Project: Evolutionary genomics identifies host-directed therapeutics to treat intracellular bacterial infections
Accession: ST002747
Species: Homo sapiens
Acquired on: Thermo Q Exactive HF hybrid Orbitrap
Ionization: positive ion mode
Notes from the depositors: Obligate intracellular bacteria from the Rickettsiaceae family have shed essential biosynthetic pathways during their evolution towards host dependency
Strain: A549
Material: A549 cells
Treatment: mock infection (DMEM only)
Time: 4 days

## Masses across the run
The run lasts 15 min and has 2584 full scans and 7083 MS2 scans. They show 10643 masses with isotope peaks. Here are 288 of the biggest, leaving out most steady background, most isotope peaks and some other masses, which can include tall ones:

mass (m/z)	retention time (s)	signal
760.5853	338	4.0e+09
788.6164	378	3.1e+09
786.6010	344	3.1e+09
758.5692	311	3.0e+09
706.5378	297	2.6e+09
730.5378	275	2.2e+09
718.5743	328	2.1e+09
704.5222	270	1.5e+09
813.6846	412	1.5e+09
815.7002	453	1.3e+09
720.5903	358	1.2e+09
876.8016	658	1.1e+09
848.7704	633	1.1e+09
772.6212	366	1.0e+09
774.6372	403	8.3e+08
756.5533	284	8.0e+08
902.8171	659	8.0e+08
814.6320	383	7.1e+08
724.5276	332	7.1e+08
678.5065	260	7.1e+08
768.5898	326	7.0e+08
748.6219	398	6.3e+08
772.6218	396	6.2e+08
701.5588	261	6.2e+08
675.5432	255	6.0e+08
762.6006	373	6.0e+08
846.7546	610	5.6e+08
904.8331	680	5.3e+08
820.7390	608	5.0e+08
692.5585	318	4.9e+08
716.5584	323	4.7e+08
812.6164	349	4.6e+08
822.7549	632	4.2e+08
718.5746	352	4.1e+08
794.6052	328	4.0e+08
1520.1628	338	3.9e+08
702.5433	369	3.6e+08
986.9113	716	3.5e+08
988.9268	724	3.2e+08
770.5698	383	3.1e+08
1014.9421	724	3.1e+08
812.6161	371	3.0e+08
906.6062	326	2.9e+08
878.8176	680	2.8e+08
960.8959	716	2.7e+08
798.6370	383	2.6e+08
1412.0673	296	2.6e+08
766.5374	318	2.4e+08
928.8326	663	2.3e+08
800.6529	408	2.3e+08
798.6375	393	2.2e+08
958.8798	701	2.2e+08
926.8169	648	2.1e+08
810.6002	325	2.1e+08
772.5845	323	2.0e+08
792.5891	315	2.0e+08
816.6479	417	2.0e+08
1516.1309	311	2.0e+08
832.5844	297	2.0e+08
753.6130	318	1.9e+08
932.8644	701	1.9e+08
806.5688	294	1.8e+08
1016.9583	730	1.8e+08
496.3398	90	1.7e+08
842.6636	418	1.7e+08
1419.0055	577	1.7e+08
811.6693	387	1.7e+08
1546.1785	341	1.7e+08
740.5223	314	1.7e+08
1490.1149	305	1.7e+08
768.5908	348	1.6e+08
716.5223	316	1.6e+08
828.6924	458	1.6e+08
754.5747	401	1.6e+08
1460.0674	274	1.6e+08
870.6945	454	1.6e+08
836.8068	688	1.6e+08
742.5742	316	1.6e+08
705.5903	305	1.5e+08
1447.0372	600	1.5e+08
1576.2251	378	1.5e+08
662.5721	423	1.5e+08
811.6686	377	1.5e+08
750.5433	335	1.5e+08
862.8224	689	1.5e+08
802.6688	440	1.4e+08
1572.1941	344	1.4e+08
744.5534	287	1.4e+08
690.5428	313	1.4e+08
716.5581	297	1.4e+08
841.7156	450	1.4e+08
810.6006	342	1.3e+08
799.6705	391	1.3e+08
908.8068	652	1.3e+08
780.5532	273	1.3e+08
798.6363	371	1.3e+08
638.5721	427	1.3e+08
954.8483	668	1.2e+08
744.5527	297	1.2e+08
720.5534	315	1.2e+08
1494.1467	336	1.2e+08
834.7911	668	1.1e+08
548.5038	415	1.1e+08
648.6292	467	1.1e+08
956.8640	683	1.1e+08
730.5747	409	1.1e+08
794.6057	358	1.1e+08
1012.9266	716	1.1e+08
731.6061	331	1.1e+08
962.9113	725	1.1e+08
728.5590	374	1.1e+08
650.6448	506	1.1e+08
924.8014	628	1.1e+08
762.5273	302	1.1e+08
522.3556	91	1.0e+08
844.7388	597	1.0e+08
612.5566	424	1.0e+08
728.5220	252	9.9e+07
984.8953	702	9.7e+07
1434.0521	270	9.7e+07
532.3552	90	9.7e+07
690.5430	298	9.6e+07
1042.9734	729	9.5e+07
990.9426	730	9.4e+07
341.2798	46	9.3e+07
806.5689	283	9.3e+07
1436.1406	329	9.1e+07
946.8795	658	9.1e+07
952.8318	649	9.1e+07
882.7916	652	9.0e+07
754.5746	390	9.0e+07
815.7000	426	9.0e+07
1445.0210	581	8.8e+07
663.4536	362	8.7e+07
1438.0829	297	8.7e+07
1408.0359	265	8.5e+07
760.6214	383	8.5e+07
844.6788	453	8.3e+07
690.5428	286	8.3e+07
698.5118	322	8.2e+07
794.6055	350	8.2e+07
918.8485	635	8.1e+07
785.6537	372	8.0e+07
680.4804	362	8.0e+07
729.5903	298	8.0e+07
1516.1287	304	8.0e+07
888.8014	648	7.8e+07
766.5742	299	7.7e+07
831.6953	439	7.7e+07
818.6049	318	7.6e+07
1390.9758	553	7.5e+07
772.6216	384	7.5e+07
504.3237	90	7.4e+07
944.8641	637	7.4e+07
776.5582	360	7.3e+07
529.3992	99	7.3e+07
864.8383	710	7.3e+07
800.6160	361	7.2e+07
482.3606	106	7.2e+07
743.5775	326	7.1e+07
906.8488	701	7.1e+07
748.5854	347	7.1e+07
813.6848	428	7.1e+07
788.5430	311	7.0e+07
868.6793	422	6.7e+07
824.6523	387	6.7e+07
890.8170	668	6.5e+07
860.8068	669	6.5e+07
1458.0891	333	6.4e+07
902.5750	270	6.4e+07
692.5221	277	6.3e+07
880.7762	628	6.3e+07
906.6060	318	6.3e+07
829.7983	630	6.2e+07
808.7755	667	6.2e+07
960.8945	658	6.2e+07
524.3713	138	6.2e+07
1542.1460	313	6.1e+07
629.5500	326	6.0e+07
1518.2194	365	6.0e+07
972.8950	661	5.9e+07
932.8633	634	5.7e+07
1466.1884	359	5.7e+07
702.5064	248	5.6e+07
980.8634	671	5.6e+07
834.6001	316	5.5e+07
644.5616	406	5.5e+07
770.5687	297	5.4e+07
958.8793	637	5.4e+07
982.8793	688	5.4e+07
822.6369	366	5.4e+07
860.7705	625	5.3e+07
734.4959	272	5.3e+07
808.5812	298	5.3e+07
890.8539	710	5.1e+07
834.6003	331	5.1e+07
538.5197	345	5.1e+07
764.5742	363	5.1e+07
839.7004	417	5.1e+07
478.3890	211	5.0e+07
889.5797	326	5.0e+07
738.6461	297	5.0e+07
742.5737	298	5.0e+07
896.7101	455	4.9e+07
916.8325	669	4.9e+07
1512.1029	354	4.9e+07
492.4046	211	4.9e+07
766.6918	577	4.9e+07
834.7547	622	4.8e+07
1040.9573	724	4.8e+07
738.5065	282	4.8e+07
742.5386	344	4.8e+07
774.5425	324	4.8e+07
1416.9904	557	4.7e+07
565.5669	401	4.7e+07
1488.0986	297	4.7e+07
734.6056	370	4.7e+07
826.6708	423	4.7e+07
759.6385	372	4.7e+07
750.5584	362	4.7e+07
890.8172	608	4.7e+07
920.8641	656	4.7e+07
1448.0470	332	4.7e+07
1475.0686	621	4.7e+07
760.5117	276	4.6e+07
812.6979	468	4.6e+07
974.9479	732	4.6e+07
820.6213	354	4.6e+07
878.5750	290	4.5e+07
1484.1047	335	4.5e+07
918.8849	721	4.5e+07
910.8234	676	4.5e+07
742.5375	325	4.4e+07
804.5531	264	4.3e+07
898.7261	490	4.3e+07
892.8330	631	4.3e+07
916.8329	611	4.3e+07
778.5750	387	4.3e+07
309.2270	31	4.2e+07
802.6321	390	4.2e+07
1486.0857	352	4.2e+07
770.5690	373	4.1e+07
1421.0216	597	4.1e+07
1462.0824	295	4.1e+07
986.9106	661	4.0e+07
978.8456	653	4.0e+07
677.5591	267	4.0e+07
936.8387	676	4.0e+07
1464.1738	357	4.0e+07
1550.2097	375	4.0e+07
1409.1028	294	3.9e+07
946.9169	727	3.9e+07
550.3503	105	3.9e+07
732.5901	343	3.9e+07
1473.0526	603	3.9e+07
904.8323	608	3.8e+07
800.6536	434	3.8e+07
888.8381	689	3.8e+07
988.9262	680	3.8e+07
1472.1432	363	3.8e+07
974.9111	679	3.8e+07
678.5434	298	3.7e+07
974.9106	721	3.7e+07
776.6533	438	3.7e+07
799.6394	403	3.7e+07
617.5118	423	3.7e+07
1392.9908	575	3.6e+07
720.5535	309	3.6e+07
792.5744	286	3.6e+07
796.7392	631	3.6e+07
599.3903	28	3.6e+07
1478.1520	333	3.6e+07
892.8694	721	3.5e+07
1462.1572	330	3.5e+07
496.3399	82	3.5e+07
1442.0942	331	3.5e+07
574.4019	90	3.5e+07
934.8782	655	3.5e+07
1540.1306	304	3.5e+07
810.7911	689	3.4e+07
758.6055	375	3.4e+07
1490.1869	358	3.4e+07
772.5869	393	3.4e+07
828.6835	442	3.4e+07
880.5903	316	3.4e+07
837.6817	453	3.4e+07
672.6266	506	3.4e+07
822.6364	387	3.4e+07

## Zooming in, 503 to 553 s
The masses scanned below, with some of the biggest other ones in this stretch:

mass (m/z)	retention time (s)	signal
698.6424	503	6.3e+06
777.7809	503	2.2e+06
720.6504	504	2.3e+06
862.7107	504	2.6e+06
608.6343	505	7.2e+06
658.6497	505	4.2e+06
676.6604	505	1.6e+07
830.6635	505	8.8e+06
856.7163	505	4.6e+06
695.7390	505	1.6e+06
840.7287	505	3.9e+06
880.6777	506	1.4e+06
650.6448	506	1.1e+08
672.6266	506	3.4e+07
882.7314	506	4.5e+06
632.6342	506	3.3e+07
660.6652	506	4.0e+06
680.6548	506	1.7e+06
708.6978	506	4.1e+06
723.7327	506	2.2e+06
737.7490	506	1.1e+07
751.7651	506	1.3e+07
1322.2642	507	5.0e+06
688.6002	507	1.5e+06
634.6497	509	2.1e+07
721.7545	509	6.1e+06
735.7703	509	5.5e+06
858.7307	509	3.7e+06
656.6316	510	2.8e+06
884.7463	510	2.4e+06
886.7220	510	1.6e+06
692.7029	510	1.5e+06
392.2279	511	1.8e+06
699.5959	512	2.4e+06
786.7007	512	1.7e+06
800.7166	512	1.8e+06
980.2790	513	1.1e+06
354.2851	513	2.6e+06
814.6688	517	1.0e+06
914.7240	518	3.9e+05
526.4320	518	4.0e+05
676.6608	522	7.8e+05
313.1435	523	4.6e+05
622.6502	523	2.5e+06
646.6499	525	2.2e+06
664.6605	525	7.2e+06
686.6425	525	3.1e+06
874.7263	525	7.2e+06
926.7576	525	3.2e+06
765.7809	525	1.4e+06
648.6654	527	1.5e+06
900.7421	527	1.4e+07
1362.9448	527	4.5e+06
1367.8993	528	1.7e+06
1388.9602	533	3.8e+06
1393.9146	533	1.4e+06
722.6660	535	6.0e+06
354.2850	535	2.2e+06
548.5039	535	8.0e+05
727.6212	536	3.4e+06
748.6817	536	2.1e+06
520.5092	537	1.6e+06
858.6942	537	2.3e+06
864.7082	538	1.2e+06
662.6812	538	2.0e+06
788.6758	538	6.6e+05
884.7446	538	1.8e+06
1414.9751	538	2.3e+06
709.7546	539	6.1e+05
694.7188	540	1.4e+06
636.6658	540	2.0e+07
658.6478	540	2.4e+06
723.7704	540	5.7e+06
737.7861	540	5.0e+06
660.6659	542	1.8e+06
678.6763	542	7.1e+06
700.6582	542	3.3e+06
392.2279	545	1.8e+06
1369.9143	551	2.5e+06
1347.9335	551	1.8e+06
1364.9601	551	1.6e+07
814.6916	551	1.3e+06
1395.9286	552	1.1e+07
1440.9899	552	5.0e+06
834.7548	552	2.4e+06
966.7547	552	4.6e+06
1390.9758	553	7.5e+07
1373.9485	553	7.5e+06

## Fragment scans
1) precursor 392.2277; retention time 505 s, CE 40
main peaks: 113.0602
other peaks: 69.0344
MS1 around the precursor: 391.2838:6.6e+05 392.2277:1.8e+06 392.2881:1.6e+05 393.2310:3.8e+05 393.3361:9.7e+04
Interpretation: Tentatively C=C(C)C(=O)OCCOCCOCCOCCOCCOC(=O)C(=C)C or a related isomer (C18H30O8, [M+NH4]+). Confidence 0.52.
Fragment ions:
- 113.0602 C6H9O2+
- 69.0344 C4H5O+
Ranked candidates for C18H30O8 [M+NH4]+:
- C=C(C)C(=O)OCCOCCOCCOCCOCCOC(=O)C(=C)C (0.37)
- other (0.63)

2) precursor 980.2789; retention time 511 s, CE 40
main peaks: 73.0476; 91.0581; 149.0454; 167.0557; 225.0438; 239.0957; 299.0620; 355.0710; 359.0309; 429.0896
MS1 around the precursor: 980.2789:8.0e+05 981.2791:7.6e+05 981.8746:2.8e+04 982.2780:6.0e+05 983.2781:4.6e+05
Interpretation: Reads as siloxane background ion. Confidence 0.95.

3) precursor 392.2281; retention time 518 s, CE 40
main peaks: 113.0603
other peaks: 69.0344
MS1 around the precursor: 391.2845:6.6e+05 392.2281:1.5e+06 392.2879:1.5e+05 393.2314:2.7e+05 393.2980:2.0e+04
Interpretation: Ion C18H34NO8+, likely [M+NH4]+ of C18H30O8; structure open. Confidence 0.98.
Fragment ions:
- 113.0603 C6H9O2+
- 69.0344 C4H5O+
Ranked candidates for C18H30O8 [M+NH4]+:
- C=C(C)C(=O)OCCOCCOCCOCCOCCOC(=O)C(=C)C (0.53)
- other (0.47)

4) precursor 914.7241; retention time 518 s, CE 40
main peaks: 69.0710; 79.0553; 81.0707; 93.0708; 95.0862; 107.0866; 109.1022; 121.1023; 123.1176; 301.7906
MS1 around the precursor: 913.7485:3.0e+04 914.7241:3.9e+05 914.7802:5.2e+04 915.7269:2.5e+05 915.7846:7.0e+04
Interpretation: Best ion formula, uncertain: C59H96NO6+.
Fragment ions:
- 123.1176 C9H15+
- 121.1023 C9H13+
- 109.1022 C8H13+
- 107.0866 C8H11+
- 95.0862 C7H11+
- 93.0708 C7H9+
- 81.0707 C6H9+
- 79.0553 C6H7+
- 69.0710 C5H9+

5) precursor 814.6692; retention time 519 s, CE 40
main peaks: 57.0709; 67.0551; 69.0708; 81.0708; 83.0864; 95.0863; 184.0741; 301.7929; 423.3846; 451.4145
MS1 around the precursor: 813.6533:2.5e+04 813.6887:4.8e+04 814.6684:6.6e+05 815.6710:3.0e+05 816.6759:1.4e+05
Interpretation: The ion is C47H93NO7P+. Confidence 0.97. Likely class: Glycerophospholipids.
Fragment ions:
- 423.3846 C27H51O3+
- 184.0741 C5H15NO4P+
- 95.0863 C7H11+
- 83.0864 C6H11+
- 81.0708 C6H9+
- 69.0708 C5H9+
- 67.0551 C5H7+
- 57.0709 C4H9+

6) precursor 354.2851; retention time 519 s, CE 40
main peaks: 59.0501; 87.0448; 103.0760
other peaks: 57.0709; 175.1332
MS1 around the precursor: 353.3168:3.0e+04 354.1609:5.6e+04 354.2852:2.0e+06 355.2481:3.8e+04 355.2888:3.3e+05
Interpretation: Ion C17H40NO6+, likely [M+NH4]+ of C17H36O6; structure open. Confidence 0.95. Likely class: Organooxygen compounds.
Fragment ions:
- 175.1332 C9H19O3+
- 103.0760 C5H11O2+
- 87.0448 C4H7O2+
- 59.0501 C3H7O+
- 57.0709 C4H9+
Ranked candidates for C17H36O6 [M+NH4]+:
- CCCCOCCOCCOCOCCOCCOCCCC (0.38)
- other (0.62)

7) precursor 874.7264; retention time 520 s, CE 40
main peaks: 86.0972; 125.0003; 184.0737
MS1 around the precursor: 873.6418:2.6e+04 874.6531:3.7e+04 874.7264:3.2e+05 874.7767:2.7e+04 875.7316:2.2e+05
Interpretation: [M+H]+ of PC 42:0, C50H100NO8P (rule-based lipid annotation). Sum composition; the individual chains are not resolved.
Fragment ions:
- 184.0737 C5H15NO4P+
- 125.0003 C2H6O4P+
- 86.0972 C5H12N+

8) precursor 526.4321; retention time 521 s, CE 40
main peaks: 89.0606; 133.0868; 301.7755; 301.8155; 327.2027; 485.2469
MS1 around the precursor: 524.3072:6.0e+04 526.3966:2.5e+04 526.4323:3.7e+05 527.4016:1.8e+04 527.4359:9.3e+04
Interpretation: Ion C27H60NO8+, likely [M+NH4]+ of C27H56O8; structure open. Confidence 0.95. Likely class: Organooxygen compounds.
Fragment ions:
- 327.2027 C14H31O8+

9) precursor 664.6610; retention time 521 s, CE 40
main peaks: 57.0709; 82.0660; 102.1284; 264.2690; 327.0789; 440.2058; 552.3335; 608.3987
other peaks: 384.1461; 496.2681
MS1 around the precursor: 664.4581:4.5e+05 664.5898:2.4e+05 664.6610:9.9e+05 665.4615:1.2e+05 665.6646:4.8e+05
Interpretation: [M+H]+ of Cer 18:1;O2/25:0, C43H85NO3 (rule-based lipid annotation).
Fragment ions:
- 102.1284 C6H16N+
- 82.0660 C5H8N+
- 57.0709 C4H9+

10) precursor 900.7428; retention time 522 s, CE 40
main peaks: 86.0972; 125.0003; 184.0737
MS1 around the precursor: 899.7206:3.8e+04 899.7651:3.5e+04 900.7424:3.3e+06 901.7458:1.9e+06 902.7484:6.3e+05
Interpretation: phosphatidylcholine; PC 44:1; C52H102NO8P; [M+H]+. Sum composition; the individual chains are not resolved.
Fragment ions:
- 184.0737 C5H15NO4P+
- 125.0003 C2H6O4P+
- 86.0972 C5H12N+

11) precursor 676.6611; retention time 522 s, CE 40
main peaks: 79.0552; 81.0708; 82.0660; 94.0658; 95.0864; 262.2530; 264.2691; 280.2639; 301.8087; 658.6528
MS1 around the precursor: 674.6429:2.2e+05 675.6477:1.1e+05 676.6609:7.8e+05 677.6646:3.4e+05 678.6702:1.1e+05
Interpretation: [M+H]+ of Cer 44:2;O2, C44H85NO3 (rule-based lipid annotation).
Fragment ions:
- 658.6528 C44H84NO2+ (loss of H2O)
- 95.0864 C7H11+
- 94.0658 C6H8N+
- 82.0660 C5H8N+
- 81.0708 C6H9+
- 79.0552 C6H7+

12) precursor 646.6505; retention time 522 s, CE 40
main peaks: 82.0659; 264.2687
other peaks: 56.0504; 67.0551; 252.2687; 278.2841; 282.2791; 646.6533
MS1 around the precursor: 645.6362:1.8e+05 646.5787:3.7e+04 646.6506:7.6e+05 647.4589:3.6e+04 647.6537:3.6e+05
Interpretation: Appears at about the same time as scan 9, and together they fit one molecule, C43H85NO3, as [M+H]+ there and [M+H-H2O]+ here. Cer 18:1;O2/25:0, C43H85NO3, [M+H-H2O]+; ceramide by its class-specific fragments.
Fragment ions:
- 646.6533 C43H84NO2+ (precursor)
- 82.0659 C5H8N+
- 67.0551 C5H7+
- 56.0504 C3H6N+

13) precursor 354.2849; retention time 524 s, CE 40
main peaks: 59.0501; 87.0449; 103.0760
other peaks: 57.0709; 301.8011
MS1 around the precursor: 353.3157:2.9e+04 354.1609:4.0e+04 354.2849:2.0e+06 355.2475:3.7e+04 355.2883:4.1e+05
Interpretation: Ion C17H40NO6+, likely [M+NH4]+ of C17H36O6; structure open. Confidence 0.95. Likely class: Organooxygen compounds.
Fragment ions:
- 103.0760 C5H11O2+
- 87.0449 C4H7O2+
- 59.0501 C3H7O+
- 57.0709 C4H9+
Ranked candidates for C17H36O6 [M+NH4]+:
- CCCCOCCOCCOCOCCOCCOCCCC (0.38)
- other (0.62)

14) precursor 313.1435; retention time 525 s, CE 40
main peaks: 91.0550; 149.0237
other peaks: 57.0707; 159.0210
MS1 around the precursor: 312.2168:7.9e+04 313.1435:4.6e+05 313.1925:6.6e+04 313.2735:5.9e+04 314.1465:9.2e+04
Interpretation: The ion is C19H21O4+. Confidence 1.00. Likely class: Benzene and substituted derivatives.
Fragment ions:
- 149.0237 C8H5O3+
- 91.0550 C7H7+
- 57.0707 C4H9+

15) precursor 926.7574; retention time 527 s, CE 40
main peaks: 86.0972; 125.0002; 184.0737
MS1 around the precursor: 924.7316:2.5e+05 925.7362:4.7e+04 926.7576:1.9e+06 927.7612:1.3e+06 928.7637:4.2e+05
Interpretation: phosphatidylcholine; PC 46:2; C54H104NO8P; [M+H]+.
Fragment ions:
- 184.0737 C5H15NO4P+
- 125.0002 C2H6O4P+
- 86.0972 C5H12N+

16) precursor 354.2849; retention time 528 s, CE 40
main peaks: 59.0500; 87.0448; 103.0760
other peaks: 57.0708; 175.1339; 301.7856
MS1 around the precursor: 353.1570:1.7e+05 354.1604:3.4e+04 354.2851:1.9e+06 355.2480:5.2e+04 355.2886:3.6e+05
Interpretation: Ion C17H40NO6+, likely [M+NH4]+ of C17H36O6; structure open. Confidence 0.95. Likely class: Organooxygen compounds.
Fragment ions:
- 175.1339 C9H19O3+
- 103.0760 C5H11O2+
- 87.0448 C4H7O2+
- 59.0500 C3H7O+
- 57.0708 C4H9+
Ranked candidates for C17H36O6 [M+NH4]+:
- CCCCOCCOCCOCOCCOCCOCCCC (0.38)
- other (0.62)

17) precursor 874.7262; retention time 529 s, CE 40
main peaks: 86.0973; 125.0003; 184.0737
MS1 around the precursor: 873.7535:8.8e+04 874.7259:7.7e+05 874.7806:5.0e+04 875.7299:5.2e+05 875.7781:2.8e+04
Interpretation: PC 42:0, C50H100NO8P, [M+H]+; phosphatidylcholine by its class-specific fragments.
Fragment ions:
- 184.0737 C5H15NO4P+
- 125.0003 C2H6O4P+
- 86.0973 C5H12N+

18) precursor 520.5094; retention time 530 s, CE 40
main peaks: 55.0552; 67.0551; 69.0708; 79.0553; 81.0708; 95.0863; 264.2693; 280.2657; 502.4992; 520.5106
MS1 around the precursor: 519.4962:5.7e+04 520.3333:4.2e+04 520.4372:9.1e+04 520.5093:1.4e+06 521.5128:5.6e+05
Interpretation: The ion is C34H66NO2+. Confidence 0.99.
Fragment ions:
- 520.5106 C34H66NO2+ (precursor)
- 280.2657 C18H34NO+
- 264.2693 C18H34N+
- 95.0863 C7H11+
- 81.0708 C6H9+
- 79.0553 C6H7+
- 69.0708 C5H9+
- 67.0551 C5H7+
- 55.0552 C4H7+

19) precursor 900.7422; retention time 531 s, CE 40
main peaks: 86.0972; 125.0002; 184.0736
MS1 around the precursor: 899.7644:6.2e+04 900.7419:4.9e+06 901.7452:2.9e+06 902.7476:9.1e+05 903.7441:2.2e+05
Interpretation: [M+H]+ of PC 44:1, C52H102NO8P (rule-based lipid annotation). Only the total of carbons and double bonds is known.
Fragment ions:
- 184.0736 C5H15NO4P+
- 125.0002 C2H6O4P+
- 86.0972 C5H12N+

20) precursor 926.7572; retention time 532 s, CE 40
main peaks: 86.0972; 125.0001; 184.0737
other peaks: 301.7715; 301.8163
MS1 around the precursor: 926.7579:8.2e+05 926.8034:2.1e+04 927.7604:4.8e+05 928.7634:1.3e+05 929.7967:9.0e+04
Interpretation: PC 46:2, C54H104NO8P, [M+H]+; phosphatidylcholine by its class-specific fragments. Only the total of carbons and double bonds is known.
Fragment ions:
- 184.0737 C5H15NO4P+
- 125.0001 C2H6O4P+
- 86.0972 C5H12N+

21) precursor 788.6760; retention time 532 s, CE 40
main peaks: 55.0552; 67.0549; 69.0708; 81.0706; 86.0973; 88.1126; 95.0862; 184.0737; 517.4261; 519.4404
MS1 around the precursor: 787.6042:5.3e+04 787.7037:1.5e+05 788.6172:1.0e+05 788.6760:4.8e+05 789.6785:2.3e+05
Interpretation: Precursor ion composition C49H90NO6+; no structure assigned.
Fragment ions:
- 95.0862 C7H11+
- 88.1126 C5H14N+
- 86.0973 C5H12N+
- 81.0706 C6H9+
- 69.0708 C5H9+
- 67.0549 C5H7+
- 55.0552 C4H7+

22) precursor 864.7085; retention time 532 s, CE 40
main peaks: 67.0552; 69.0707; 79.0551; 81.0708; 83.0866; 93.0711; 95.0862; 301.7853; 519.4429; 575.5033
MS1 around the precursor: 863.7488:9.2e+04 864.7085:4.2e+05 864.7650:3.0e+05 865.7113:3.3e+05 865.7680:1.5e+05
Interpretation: Best ion formula, uncertain: C55H94NO6+.
Fragment ions:
- 519.4429 C33H59O4+
- 95.0862 C7H11+
- 93.0711 C7H9+
- 83.0866 C6H11+
- 81.0708 C6H9+
- 79.0551 C6H7+
- 69.0707 C5H9+
- 67.0552 C5H7+

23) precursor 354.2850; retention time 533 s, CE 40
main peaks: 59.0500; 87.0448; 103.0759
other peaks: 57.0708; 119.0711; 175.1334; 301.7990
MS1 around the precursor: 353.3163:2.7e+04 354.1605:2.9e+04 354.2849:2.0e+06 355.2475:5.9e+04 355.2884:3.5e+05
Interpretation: Ion C17H40NO6+, likely [M+NH4]+ of C17H36O6; structure open. Confidence 0.95. Likely class: Organooxygen compounds.
Fragment ions:
- 175.1334 C9H19O3+
- 119.0711 C5H11O3+
- 103.0759 C5H11O2+
- 87.0448 C4H7O2+
- 59.0500 C3H7O+
- 57.0708 C4H9+
Ranked candidates for C17H36O6 [M+NH4]+:
- CCCCOCCOCCOCOCCOCCOCCCC (0.38)
- other (0.62)

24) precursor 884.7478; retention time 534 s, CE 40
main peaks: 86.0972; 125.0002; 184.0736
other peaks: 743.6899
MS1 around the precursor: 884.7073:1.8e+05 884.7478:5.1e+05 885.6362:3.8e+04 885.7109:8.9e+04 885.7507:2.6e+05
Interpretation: [M+H]+ of PC O-44:2, C52H102NO7P (rule-based lipid annotation).
Fragment ions:
- 184.0736 C5H15NO4P+
- 125.0002 C2H6O4P+
- 86.0972 C5H12N+

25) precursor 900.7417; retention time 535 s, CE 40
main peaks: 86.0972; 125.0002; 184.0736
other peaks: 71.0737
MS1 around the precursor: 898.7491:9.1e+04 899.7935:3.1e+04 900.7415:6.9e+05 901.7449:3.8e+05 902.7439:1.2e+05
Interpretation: [M+H]+ of PC 44:1, C52H102NO8P (rule-based lipid annotation). Only the total of carbons and double bonds is known.
Fragment ions:
- 184.0736 C5H15NO4P+
- 125.0002 C2H6O4P+
- 86.0972 C5H12N+

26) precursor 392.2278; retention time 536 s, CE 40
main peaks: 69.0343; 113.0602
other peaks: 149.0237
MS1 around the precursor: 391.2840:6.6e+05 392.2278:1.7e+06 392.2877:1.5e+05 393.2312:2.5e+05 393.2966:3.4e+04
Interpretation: Ion C18H34NO8+, likely [M+NH4]+ of C18H30O8; structure open. Confidence 0.98.
Fragment ions:
- 149.0237 C8H5O3+
- 113.0602 C6H9O2+
- 69.0343 C4H5O+
Ranked candidates for C18H30O8 [M+NH4]+:
- C=C(C)C(=O)OCCOCCOCCOCCOCCOC(=O)C(=C)C (0.53)
- other (0.47)

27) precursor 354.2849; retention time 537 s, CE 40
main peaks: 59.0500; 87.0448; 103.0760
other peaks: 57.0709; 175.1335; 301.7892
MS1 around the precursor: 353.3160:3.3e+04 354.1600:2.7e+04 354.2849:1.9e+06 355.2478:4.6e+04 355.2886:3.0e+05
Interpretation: Ion C17H40NO6+, likely [M+NH4]+ of C17H36O6; structure open. Confidence 0.95. Likely class: Organooxygen compounds.
Fragment ions:
- 175.1335 C9H19O3+
- 103.0760 C5H11O2+
- 87.0448 C4H7O2+
- 59.0500 C3H7O+
- 57.0709 C4H9+
Ranked candidates for C17H36O6 [M+NH4]+:
- CCCCOCCOCCOCOCCOCCOCCCC (0.38)
- other (0.62)

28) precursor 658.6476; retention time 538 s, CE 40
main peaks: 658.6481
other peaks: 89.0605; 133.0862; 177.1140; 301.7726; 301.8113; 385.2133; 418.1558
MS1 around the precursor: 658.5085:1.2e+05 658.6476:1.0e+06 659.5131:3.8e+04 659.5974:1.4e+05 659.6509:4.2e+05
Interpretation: The ion is C42H85NNaO2+. Another ion of the same compound would help confirm this.

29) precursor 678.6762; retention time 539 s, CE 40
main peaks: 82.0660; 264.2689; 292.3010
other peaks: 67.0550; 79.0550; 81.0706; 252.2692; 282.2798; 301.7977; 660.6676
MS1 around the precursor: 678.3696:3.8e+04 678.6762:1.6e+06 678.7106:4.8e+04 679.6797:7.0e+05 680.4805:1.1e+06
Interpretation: Cer 18:1;O2/26:0, C44H87NO3, [M+H]+; ceramide by its class-specific fragments.
Fragment ions:
- 660.6676 C44H86NO2+ (loss of H2O)
- 292.3010 C20H38N+
- 252.2692 C17H34N+
- 82.0660 C5H8N+
- 81.0706 C6H9+
- 79.0550 C6H7+
- 67.0550 C5H7+

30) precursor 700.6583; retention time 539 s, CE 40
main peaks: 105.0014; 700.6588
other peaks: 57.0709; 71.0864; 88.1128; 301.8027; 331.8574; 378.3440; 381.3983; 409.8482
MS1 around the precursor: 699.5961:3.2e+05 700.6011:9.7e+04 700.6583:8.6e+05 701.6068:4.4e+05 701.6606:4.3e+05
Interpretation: Appears at about the same time as scan 29, and together they fit one molecule, C44H87NO3, as [M+H]+ there and [M+Na]+ here. The ion is then C44H87NNaO3+.

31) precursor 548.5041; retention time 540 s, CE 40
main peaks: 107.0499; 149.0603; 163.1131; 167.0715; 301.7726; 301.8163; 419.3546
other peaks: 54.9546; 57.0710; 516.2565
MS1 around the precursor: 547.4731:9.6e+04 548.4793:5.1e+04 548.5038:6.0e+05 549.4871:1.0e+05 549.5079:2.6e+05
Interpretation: Likely Irganox 1076, CCCCCCCCCCCCCCCCCCOC(=O)CCc1cc(C(C)(C)C)c(O)c(C(C)(C)C)c1 or a close isomer (C35H62O3, [M+NH4]+). Confidence 0.76. Likely class: Fatty Acyls.
Fragment ions:
- 419.3546 C27H47O3+
- 167.0715 C9H11O3+
- 163.1131 C11H15O+
- 149.0603 C9H9O2+
- 107.0499 C7H7O+
- 57.0710 C4H9+

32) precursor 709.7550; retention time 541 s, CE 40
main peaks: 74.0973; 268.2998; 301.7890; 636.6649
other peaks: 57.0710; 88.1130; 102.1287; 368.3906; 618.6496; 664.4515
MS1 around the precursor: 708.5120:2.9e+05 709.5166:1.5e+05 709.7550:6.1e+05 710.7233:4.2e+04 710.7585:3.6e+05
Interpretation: Low-mass fragments fit 102.1287 C6H16N+, 88.1130 C5H14N+, 74.0973 C4H12N+.

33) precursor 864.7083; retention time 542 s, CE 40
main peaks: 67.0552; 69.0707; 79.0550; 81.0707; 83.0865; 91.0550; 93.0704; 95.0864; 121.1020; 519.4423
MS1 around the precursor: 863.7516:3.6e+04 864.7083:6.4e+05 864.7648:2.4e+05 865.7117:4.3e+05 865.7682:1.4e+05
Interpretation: Best ion formula, uncertain: C55H94NO6+.
Fragment ions:
- 519.4423 C33H59O4+
- 121.1020 C9H13+
- 95.0864 C7H11+
- 93.0704 C7H9+
- 91.0550 C7H7+
- 83.0865 C6H11+
- 81.0707 C6H9+
- 79.0550 C6H7+
- 69.0707 C5H9+
- 67.0552 C5H7+

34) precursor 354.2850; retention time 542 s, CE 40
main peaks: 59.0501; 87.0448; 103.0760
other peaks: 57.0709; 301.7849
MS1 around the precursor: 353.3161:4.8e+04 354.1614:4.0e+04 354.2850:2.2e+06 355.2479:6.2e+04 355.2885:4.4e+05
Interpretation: Ion C17H40NO6+, likely [M+NH4]+ of C17H36O6; structure open. Confidence 0.95. Likely class: Organooxygen compounds.
Fragment ions:
- 103.0760 C5H11O2+
- 87.0448 C4H7O2+
- 59.0501 C3H7O+
- 57.0709 C4H9+
Ranked candidates for C17H36O6 [M+NH4]+:
- CCCCOCCOCCOCOCCOCCOCCCC (0.38)
- other (0.62)

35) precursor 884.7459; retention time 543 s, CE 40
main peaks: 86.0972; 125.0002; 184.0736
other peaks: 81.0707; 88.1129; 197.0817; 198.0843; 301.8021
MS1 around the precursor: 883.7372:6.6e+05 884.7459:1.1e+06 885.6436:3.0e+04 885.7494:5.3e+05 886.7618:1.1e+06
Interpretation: Level 3: PC O-44:2 | C52H102NO7P | [M+H]+.
Fragment ions:
- 197.0817 C10H13O4+
- 184.0736 C5H15NO4P+
- 125.0002 C2H6O4P+
- 88.1129 C5H14N+
- 86.0972 C5H12N+
- 81.0707 C6H9+

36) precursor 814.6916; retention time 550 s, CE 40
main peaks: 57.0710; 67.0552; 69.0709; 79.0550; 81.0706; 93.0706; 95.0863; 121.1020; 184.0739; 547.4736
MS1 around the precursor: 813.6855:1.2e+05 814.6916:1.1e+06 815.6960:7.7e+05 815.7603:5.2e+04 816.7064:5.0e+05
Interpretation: Low-mass fragments fit 121.1020 C9H13+, 95.0863 C7H11+, 93.0706 C7H9+, 81.0706 C6H9+, 79.0550 C6H7+.

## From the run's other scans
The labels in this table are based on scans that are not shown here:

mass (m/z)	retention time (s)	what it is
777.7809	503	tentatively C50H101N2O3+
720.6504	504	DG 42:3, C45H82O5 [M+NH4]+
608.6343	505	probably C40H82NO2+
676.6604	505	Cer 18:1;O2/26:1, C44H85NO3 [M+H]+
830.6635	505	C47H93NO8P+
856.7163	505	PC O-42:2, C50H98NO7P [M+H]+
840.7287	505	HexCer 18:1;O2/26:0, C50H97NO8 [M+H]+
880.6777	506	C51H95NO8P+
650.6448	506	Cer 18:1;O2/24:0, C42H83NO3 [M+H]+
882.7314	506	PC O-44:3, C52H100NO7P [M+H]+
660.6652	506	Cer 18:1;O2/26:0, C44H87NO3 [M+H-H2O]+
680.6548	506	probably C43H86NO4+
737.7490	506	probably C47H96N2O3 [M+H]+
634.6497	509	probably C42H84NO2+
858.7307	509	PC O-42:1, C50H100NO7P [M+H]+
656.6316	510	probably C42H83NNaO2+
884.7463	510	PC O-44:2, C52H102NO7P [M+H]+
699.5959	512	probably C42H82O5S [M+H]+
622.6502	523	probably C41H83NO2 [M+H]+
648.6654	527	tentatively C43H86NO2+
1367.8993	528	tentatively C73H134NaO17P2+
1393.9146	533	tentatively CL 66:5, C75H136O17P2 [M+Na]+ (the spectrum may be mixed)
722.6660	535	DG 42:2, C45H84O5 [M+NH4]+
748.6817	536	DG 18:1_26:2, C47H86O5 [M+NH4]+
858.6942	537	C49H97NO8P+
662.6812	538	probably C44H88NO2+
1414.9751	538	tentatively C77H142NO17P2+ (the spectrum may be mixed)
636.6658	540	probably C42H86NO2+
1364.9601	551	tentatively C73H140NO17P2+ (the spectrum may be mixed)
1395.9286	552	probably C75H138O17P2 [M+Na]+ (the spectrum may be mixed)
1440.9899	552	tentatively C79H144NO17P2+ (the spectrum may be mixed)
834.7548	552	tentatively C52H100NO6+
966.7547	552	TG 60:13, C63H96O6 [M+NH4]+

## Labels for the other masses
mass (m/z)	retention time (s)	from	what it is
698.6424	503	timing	probably [M+Na]+ of the molecule that gives 676.6604 (Cer 18:1;O2/26:1)
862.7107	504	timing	probably [M+Na]+ of the molecule that gives 840.7287 (HexCer 18:1;O2/26:0)
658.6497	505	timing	probably [M+H-H2O]+ of the molecule that gives 676.6604 (Cer 18:1;O2/26:1)
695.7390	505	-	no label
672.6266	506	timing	probably [M+Na]+ of the molecule that gives 650.6448 (Cer 18:1;O2/24:0)
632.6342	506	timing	probably [M+H-H2O]+ of the molecule that gives 650.6448 (Cer 18:1;O2/24:0)
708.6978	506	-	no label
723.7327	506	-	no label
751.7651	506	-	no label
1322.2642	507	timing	probably [2M+Na]+ of the molecule that gives 650.6448 (Cer 18:1;O2/24:0)
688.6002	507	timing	probably [M+K]+ of the molecule that gives 650.6448 (Cer 18:1;O2/24:0)
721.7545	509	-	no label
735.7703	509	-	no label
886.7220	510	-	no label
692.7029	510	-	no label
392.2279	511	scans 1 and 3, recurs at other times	tentatively C=C(C)C(=O)OCCOCCOCCOCCOCCOC(=O)C(=C)C or an isomer, C18H30O8 [M+NH4]+, usually a lab contaminant (perhaps background, or a peak's tail)
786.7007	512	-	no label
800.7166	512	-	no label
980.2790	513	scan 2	probably a siloxane background ion
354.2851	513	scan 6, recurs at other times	probably C17H36O6 [M+NH4]+ (perhaps background, or a peak's tail)
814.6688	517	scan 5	C47H93NO7P+
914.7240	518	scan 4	tentatively C59H96NO6+
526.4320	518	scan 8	probably C27H56O8 [M+NH4]+
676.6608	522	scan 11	Cer 44:2;O2, C44H85NO3 [M+H]+
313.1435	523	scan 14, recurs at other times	C19H21O4+ (perhaps background, or a peak's tail)
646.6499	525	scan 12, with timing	probably [M+H-H2O]+ of the molecule that gives 664.6605 (Cer 18:1;O2/25:0)
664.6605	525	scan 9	Cer 18:1;O2/25:0, C43H85NO3 [M+H]+
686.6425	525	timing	probably [M+Na]+ of the molecule that gives 664.6605 (Cer 18:1;O2/25:0)
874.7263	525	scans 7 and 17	PC 42:0, C50H100NO8P [M+H]+
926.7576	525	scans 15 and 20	PC 46:2, C54H104NO8P [M+H]+
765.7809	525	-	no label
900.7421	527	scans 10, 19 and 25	PC 44:1, C52H102NO8P [M+H]+
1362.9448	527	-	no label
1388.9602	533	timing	probably [M+NH4]+ of the molecule that gives 1393.9146 (tentatively CL 66:5)
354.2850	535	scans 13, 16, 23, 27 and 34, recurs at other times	probably C17H36O6 [M+NH4]+ (perhaps background, or a peak's tail)
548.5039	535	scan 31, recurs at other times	likely Irganox 1076 or an isomer, C35H62O3 [M+NH4]+, usually a lab contaminant (perhaps background, or a peak's tail)
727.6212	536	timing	probably [M+Na]+ of the molecule that gives 722.6660 (DG 42:2)
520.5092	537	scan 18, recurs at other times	C34H66NO2+ (perhaps background, or a peak's tail)
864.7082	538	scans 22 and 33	tentatively C55H94NO6+
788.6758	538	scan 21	C49H90NO6+
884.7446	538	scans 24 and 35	PC O-44:2, C52H102NO7P [M+H]+
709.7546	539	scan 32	no label
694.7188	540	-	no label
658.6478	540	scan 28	probably C42H85NNaO2+
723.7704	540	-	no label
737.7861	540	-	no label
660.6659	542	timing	probably [M+H-H2O]+ of the molecule that gives 678.6763 (Cer 18:1;O2/26:0)
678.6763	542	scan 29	Cer 18:1;O2/26:0, C44H87NO3 [M+H]+
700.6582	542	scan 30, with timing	probably [M+Na]+ of the molecule that gives 678.6763 (Cer 18:1;O2/26:0)
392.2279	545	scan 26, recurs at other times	probably C18H30O8 [M+NH4]+ (perhaps background, or a peak's tail)
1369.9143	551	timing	probably [M+Na]+ of the molecule that gives 1364.9601 (tentatively C73H136O17P2)
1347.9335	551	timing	probably [M+H]+ of the molecule that gives 1364.9601 (tentatively C73H136O17P2)
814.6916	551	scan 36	no label
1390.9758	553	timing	probably [M+NH4]+ of the molecule that gives 1395.9286 (C75H138O17P2)
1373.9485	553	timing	probably [M+H]+ of the molecule that gives 1395.9286 (C75H138O17P2)

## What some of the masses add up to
- At 505 s, 3 masses probably come from one molecule, Cer 18:1;O2/26:1 (C44H85NO3): 676.6604 [M+H]+, 698.6424 [M+Na]+ and 658.6497 [M+H-H2O]+.
- At 505 s, 2 masses probably come from one molecule, HexCer 18:1;O2/26:0 (C50H97NO8): 840.7287 [M+H]+ and 862.7107 [M+Na]+.
- At 506 s, 5 masses probably come from one molecule, Cer 18:1;O2/24:0 (C42H83NO3): 650.6448 [M+H]+, 672.6266 [M+Na]+, 688.6002 [M+K]+, 632.6342 [M+H-H2O]+ and 1322.2642 [2M+Na]+.
- At 525 s, 3 masses probably come from one molecule, Cer 18:1;O2/25:0 (C43H85NO3): 664.6605 [M+H]+, 686.6425 [M+Na]+ and 646.6499 [M+H-H2O]+.
- At 533 s, 2 masses probably come from one molecule, tentatively CL 66:5 (C75H136O17P2): 1393.9146 [M+Na]+ and 1388.9602 [M+NH4]+.
- At 535 s, 2 masses probably come from one molecule, DG 42:2 (C45H84O5): 722.6660 [M+NH4]+ and 727.6212 [M+Na]+.
- At 542 s, 3 masses probably come from one molecule, Cer 18:1;O2/26:0 (C44H87NO3): 678.6763 [M+H]+, 700.6582 [M+Na]+ and 660.6659 [M+H-H2O]+.
- At 551 s, 3 masses probably come from one molecule, C73H136O17P2: 1364.9601 [M+NH4]+, 1347.9335 [M+H]+ and 1369.9143 [M+Na]+.
- At 552 s, 3 masses probably come from one molecule, C75H138O17P2: 1395.9286 [M+Na]+, 1373.9485 [M+H]+ and 1390.9758 [M+NH4]+.